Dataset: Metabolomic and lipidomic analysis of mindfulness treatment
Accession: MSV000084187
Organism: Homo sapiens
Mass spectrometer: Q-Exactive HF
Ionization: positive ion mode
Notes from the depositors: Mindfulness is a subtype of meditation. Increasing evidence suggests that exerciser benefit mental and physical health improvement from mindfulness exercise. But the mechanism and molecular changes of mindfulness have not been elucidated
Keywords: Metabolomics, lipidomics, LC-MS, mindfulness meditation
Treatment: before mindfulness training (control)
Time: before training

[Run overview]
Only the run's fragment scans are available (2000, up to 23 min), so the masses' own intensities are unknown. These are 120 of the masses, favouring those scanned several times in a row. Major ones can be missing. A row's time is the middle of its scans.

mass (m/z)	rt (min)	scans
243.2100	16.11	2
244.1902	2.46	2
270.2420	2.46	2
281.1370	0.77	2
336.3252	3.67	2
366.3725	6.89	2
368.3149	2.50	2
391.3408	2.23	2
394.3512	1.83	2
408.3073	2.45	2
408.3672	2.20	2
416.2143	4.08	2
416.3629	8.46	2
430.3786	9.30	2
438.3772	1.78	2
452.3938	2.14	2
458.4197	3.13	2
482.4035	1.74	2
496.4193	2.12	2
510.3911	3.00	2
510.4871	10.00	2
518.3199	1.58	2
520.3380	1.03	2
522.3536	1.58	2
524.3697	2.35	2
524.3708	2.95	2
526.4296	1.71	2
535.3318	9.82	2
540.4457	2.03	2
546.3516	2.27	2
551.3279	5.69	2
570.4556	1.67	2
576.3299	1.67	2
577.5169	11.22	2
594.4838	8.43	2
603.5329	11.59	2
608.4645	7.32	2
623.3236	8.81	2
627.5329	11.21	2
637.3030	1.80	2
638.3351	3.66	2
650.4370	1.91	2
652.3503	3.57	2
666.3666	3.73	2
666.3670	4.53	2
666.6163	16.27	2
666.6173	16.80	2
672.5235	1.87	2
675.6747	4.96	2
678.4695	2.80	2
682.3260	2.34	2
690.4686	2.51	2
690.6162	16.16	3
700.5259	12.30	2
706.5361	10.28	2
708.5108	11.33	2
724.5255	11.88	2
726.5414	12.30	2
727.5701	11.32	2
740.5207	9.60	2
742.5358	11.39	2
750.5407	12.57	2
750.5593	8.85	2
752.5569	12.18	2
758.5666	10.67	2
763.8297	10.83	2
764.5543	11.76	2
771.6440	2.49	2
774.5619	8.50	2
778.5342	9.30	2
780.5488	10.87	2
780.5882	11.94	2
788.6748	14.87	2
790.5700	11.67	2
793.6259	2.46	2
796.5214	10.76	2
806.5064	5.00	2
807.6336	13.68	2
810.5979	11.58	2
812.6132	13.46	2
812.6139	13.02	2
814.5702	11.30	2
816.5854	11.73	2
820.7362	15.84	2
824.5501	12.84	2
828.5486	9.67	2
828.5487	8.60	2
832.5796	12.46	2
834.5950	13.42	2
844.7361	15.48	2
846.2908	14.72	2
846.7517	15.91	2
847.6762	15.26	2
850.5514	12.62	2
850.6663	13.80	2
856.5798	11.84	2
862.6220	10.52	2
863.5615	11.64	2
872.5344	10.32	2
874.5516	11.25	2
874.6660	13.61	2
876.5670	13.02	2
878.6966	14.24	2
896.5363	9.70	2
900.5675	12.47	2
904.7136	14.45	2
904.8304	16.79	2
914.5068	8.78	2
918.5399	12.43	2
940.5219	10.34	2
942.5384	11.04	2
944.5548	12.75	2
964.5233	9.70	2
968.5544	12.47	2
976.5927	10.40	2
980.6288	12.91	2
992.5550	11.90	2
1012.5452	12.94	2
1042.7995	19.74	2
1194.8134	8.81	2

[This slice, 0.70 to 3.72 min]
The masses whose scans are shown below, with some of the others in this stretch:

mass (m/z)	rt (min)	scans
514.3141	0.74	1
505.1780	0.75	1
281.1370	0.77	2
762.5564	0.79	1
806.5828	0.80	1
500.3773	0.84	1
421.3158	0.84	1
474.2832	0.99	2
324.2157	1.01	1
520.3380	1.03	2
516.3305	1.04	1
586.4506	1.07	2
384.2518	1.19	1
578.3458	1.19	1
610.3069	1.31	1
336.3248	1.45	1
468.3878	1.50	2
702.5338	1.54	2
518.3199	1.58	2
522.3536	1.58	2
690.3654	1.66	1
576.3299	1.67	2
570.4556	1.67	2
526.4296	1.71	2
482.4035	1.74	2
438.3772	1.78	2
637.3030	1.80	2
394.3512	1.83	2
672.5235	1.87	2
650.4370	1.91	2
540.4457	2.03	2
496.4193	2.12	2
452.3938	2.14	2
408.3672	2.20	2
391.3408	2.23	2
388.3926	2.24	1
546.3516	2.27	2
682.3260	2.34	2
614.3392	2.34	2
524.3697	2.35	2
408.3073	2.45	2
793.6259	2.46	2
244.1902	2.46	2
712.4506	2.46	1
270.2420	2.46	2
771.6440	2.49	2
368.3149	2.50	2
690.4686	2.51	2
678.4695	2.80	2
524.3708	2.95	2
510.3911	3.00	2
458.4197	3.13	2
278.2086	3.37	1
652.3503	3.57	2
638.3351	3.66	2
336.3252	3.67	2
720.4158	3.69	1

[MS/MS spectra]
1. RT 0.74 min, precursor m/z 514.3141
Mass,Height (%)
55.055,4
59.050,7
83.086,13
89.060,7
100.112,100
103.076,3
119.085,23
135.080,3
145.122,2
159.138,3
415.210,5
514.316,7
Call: Best ion formula, uncertain: C30H44NO6+.
Assigned peaks:
- 59.050 C3H7O+
- 83.086 C6H11+
- 100.112 C6H14N+
- 119.085 C9H11+
- 415.210 C24H31O6+
- 514.316 C30H44NO6+ precursor

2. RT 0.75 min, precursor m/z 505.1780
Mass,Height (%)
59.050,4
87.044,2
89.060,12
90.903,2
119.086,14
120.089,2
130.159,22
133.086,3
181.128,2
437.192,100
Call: Fragments with one fitting formula: 130.159 C8H20N+, 119.086 C9H11+, 89.060 C4H9O2+. Tentative formulas, best first: C22H30N2NaO10+, score 0.22.

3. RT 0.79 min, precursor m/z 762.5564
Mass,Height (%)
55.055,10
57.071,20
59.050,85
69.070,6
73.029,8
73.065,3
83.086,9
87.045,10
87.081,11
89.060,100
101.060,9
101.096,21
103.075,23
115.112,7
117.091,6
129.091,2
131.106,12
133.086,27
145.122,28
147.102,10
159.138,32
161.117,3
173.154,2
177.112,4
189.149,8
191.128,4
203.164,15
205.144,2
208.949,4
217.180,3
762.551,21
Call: Best ion formula, uncertain: C37H80NO14+.
Assigned peaks:
- 55.055 C4H7+
- 57.071 C4H9+
- 59.050 C3H7O+
- 69.070 C5H9+
- 73.029 C3H5O2+
- 83.086 C6H11+
- 87.045 C4H7O2+
- 87.081 C5H11O+
- 89.060 C4H9O2+
- 101.060 C5H9O2+
- 101.096 C6H13O+
- 103.075 C5H11O2+
- 115.112 C7H15O+
- 117.091 C6H13O2+
- 131.106 C7H15O2+
- 133.086 C6H13O3+
- 145.122 C8H17O2+
- 147.102 C7H15O3+
- 159.138 C9H19O2+
- 189.149 C10H21O3+
- 203.164 C11H23O3+
- 762.551 C37H80NO14+ precursor

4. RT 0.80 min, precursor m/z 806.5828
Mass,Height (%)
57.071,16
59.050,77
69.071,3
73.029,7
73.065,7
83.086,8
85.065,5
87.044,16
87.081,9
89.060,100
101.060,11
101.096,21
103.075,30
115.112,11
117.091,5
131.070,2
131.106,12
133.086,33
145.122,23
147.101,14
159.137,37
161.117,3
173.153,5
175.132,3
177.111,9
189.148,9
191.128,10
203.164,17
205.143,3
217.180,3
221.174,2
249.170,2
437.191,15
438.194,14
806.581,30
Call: Ion C39H84NO15+, likely [M+NH4]+ of C39H80O15; structure open. Likely class: Organooxygen compounds.
Assigned peaks:
- 57.071 C4H9+
- 59.050 C3H7O+
- 73.029 C3H5O2+
- 73.065 C4H9O+
- 83.086 C6H11+
- 85.065 C5H9O+
- 87.044 C4H7O2+
- 87.081 C5H11O+
- 89.060 C4H9O2+
- 101.060 C5H9O2+
- 101.096 C6H13O+
- 103.075 C5H11O2+
- 115.112 C7H15O+
- 117.091 C6H13O2+
- 131.106 C7H15O2+
- 133.086 C6H13O3+
- 145.122 C8H17O2+
- 147.101 C7H15O3+
- 159.137 C9H19O2+
- 173.153 C10H21O2+
- 189.148 C10H21O3+
- 191.128 C9H19O4+
- 203.164 C11H23O3+
- 806.581 C39H84NO15+ precursor

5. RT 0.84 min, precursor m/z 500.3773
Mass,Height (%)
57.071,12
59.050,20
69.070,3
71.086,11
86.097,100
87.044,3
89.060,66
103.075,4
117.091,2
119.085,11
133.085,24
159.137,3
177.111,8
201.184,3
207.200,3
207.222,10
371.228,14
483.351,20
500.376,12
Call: Mass differences fit NH3 to 483.351. Fragments with one fitting formula: 119.085 C9H11+, 89.060 C4H9O2+, 86.097 C5H12N+, 71.086 C5H11+, 59.050 C3H7O+, 57.071 C4H9+.

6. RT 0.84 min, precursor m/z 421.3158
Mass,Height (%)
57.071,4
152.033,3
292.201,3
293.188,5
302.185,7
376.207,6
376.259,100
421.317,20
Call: Mass differences fit C2H7N to 376.259. Tentative formulas, best first: C23H41N4O3+, score 0.31.

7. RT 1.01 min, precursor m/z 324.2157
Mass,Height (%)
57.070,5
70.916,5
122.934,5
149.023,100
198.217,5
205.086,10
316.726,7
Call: [M+NH4]+ of C18H26O4; a weak lead is 2-O-(3-methylbutyl) 1-O-pentyl benzene-1,2-dicarboxylate, CCCCCOC(=O)c1ccccc1C(=O)OCCC(C)C or something close to it.
Assigned peaks:
- 57.070 C4H9+
- 149.023 C8H5O3+

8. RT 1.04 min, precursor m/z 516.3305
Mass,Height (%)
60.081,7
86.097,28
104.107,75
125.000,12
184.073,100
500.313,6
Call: Tentative formulas, best first: C30H46NO6+, score 0.82. Under C30H46NO6+: assigned ions: 104.107 C5H14NO+, 86.097 C5H12N+, 60.081 C3H10N+.

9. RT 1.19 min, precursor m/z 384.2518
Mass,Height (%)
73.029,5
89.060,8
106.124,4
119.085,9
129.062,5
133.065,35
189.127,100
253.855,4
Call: Fragments with one fitting formula: 119.085 C9H11+, 89.060 C4H9O2+, 73.029 C3H5O2+.

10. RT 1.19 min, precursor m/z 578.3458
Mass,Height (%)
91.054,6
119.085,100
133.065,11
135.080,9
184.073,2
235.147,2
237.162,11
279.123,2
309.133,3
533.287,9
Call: Fragments with one fitting formula: 119.085 C9H11+, 91.054 C7H7+. Tentative formulas, best first: C28H53NO9P+, score 0.20.

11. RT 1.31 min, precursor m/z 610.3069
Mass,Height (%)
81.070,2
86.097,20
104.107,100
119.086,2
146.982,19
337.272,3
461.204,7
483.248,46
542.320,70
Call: Fragments with one fitting formula: 104.107 C5H14NO+, 86.097 C5H12N+.

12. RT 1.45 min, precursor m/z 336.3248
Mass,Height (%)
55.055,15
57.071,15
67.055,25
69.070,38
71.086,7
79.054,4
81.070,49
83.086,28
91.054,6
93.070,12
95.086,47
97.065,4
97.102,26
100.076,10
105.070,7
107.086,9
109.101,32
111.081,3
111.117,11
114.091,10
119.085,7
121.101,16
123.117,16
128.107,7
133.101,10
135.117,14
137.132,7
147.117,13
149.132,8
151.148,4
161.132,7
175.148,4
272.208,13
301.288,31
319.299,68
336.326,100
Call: A weak lead: FA 22:2 amide, C22H41NO, [M+H]+.
Assigned peaks:
- 55.055 C4H7+
- 57.071 C4H9+
- 67.055 C5H7+
- 69.070 C5H9+
- 71.086 C5H11+
- 79.054 C6H7+
- 81.070 C6H9+
- 83.086 C6H11+
- 91.054 C7H7+
- 93.070 C7H9+
- 95.086 C7H11+
- 97.065 C6H9O+
- 97.102 C7H13+
- 100.076 C5H10NO+
- 105.070 C8H9+
- 107.086 C8H11+
- 109.101 C8H13+
- 111.081 C7H11O+
- 111.117 C8H15+
- 114.091 C6H12NO+
- 119.085 C9H11+
- 121.101 C9H13+
- 123.117 C9H15+
- 128.107 C7H14NO+
- 133.101 C10H13+
- 135.117 C10H15+
- 137.132 C10H17+
- 147.117 C11H15+
- 149.132 C11H17+
- 151.148 C11H19+
- 161.132 C12H17+
- 175.148 C13H19+
- 301.288 C22H37+
- 319.299 C22H39O+
- 336.326 C22H42NO+ precursor

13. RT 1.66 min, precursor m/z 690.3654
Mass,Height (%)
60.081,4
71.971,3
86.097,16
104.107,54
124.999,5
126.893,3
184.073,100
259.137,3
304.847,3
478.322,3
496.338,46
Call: Fragments with one fitting formula: 104.107 C5H14NO+, 86.097 C5H12N+.

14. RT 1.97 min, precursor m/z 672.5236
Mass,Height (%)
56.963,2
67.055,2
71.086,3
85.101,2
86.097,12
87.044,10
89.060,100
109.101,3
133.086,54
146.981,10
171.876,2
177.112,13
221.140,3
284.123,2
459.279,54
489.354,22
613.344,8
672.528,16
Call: Ion C34H74NO11+, likely [M+NH4]+ of C34H70O11; structure open. Likely class: Organooxygen compounds.
Assigned peaks:
- 87.044 C4H7O2+
- 89.060 C4H9O2+
- 133.086 C6H13O3+
- 177.112 C8H17O4+
- 459.279 C20H43O11+
- 672.528 C34H74NO11+ precursor
Chance of each structure for C34H70O11 [M+NH4]+:
- 0.28 CCCCCCCCCCCCCCOCCOCCOCCOCCOCCOCCOCCOCCOCCOCCO
- 0.05 CCCCCCCCCCCCC(C)OCCOCCOCCOCCOCCOCCOCCOCCOCCOCCO (in silico)
- 0.67 other

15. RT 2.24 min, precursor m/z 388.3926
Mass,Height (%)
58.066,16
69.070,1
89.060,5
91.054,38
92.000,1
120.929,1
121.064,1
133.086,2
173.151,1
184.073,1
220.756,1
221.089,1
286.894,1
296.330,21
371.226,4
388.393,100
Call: [M]+ of C27H50N: N-Benzyldimethylstearyl ammonium, CCCCCCCCCCCCCCCCCC[N+](C)(C)Cc1ccccc1, or an isomer much like it. Likely class: Benzene and substituted derivatives. A better scan would help confirm this.
Assigned peaks:
- 58.066 C3H8N+
- 91.054 C7H7+
- 388.393 C27H50N+ precursor

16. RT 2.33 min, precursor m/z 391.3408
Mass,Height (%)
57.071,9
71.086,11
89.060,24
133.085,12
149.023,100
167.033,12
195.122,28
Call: Best ion formula, uncertain: C22H47O5+.

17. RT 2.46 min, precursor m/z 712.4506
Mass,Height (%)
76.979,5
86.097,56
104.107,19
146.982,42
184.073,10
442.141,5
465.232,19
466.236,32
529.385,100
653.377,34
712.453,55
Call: Fragments with one fitting formula: 104.107 C5H14NO+, 86.097 C5H12N+.

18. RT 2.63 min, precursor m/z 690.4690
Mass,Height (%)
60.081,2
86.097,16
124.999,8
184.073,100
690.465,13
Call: A weak lead: PC 28:2;O, C36H68NO9P, [M+H]+. A better scan would help confirm this.
Assigned peaks:
- 86.097 C5H12N+
- 124.999 C2H6O4P+
- 184.073 C5H15NO4P+
- 690.465 C36H69NO9P+ precursor

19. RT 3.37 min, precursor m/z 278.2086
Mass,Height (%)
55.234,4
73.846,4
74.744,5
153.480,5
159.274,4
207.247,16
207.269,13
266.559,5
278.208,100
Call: The ion is C15H29NNaO2+. Another ion of the same compound would help confirm this.

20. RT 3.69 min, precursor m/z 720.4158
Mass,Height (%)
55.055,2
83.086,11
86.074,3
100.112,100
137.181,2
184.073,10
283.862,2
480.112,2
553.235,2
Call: Fragments with one fitting formula: 100.112 C6H14N+, 83.086 C6H11+. Tentative formulas, best first: C35H62NO14+, score 0.35.

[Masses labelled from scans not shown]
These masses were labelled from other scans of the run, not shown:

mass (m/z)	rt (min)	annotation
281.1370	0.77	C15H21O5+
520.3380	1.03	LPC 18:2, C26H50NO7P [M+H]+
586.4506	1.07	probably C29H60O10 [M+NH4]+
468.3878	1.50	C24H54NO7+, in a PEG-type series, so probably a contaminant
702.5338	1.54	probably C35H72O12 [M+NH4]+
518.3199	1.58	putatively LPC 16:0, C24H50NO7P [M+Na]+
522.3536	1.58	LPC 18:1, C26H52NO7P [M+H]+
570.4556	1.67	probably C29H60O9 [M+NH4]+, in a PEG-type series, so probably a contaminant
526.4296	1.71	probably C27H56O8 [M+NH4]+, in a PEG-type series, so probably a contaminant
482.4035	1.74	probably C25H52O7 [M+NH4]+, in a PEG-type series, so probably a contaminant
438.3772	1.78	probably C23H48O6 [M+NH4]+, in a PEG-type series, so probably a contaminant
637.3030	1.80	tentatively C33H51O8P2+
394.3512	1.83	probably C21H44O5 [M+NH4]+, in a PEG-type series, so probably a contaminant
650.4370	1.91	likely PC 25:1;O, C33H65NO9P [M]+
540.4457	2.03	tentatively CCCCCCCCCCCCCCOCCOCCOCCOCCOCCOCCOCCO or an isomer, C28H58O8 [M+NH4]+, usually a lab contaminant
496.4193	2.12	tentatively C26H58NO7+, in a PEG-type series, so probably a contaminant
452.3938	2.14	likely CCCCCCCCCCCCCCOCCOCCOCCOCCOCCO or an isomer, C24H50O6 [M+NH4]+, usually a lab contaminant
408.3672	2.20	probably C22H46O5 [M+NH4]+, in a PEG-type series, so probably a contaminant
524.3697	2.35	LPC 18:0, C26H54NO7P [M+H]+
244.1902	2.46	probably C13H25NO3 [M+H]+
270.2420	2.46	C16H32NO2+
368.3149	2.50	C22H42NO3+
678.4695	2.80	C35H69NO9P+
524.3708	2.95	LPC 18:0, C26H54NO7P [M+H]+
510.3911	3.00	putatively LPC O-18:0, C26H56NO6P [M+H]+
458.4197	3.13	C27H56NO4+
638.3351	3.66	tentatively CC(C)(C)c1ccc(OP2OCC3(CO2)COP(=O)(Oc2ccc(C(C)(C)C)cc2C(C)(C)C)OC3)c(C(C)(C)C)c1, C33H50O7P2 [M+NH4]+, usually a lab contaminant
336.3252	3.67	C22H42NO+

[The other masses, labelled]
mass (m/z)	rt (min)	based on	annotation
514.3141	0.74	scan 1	tentatively C30H44NO6+
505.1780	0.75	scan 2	unassigned
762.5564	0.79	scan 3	tentatively C37H80NO14+
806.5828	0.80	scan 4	probably C39H80O15 [M+NH4]+
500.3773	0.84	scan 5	unassigned
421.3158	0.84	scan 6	unassigned
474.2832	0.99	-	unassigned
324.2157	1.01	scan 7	tentatively 2-O-(3-methylbutyl) 1-O-pentyl benzene-1,2-dicarboxylate or an isomer, C18H26O4 [M+NH4]+, usually a lab contaminant
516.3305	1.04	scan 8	unassigned
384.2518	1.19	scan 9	unassigned
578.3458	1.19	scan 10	unassigned
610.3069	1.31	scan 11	unassigned
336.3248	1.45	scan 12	tentatively FA 22:2 amide, C22H41NO [M+H]+, usually a lab contaminant
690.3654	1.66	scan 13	unassigned
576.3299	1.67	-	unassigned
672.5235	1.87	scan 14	probably C34H70O11 [M+NH4]+, in a PEG-type series, so probably a contaminant
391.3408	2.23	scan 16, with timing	probably [M+H]+ of the molecule that gives 408.3672 (C22H46O5), in a PEG-type series, so probably a contaminant
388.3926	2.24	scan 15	likely N-Benzyldimethylstearyl ammonium or an isomer, C27H50N [M]+, usually a lab contaminant
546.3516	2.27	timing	probably [M+Na]+ of the molecule that gives 524.3697 (LPC 18:0)
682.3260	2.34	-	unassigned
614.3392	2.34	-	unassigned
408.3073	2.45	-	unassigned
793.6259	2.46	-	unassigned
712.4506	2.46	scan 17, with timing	probably [M+Na]+ of the molecule that gives 690.4686 (tentatively PC 28:2;O)
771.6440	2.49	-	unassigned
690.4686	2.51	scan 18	tentatively PC 28:2;O, C36H68NO9P [M+H]+
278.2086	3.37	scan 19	probably C15H29NNaO2+
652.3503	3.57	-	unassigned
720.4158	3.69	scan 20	unassigned

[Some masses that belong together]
- At 2.20 min, 2 masses probably come from one molecule, C22H46O5, in a PEG-type series, so probably a contaminant: 408.3672 [M+NH4]+ and 391.3408 [M+H]+.
- At 2.35 min, 2 masses probably come from one molecule, LPC 18:0 (C26H54NO7P): 524.3697 [M+H]+ and 546.3516 [M+Na]+.
- At 2.51 min, 2 masses probably come from one molecule, tentatively PC 28:2;O (C36H68NO9P): 690.4686 [M+H]+ and 712.4506 [M+Na]+.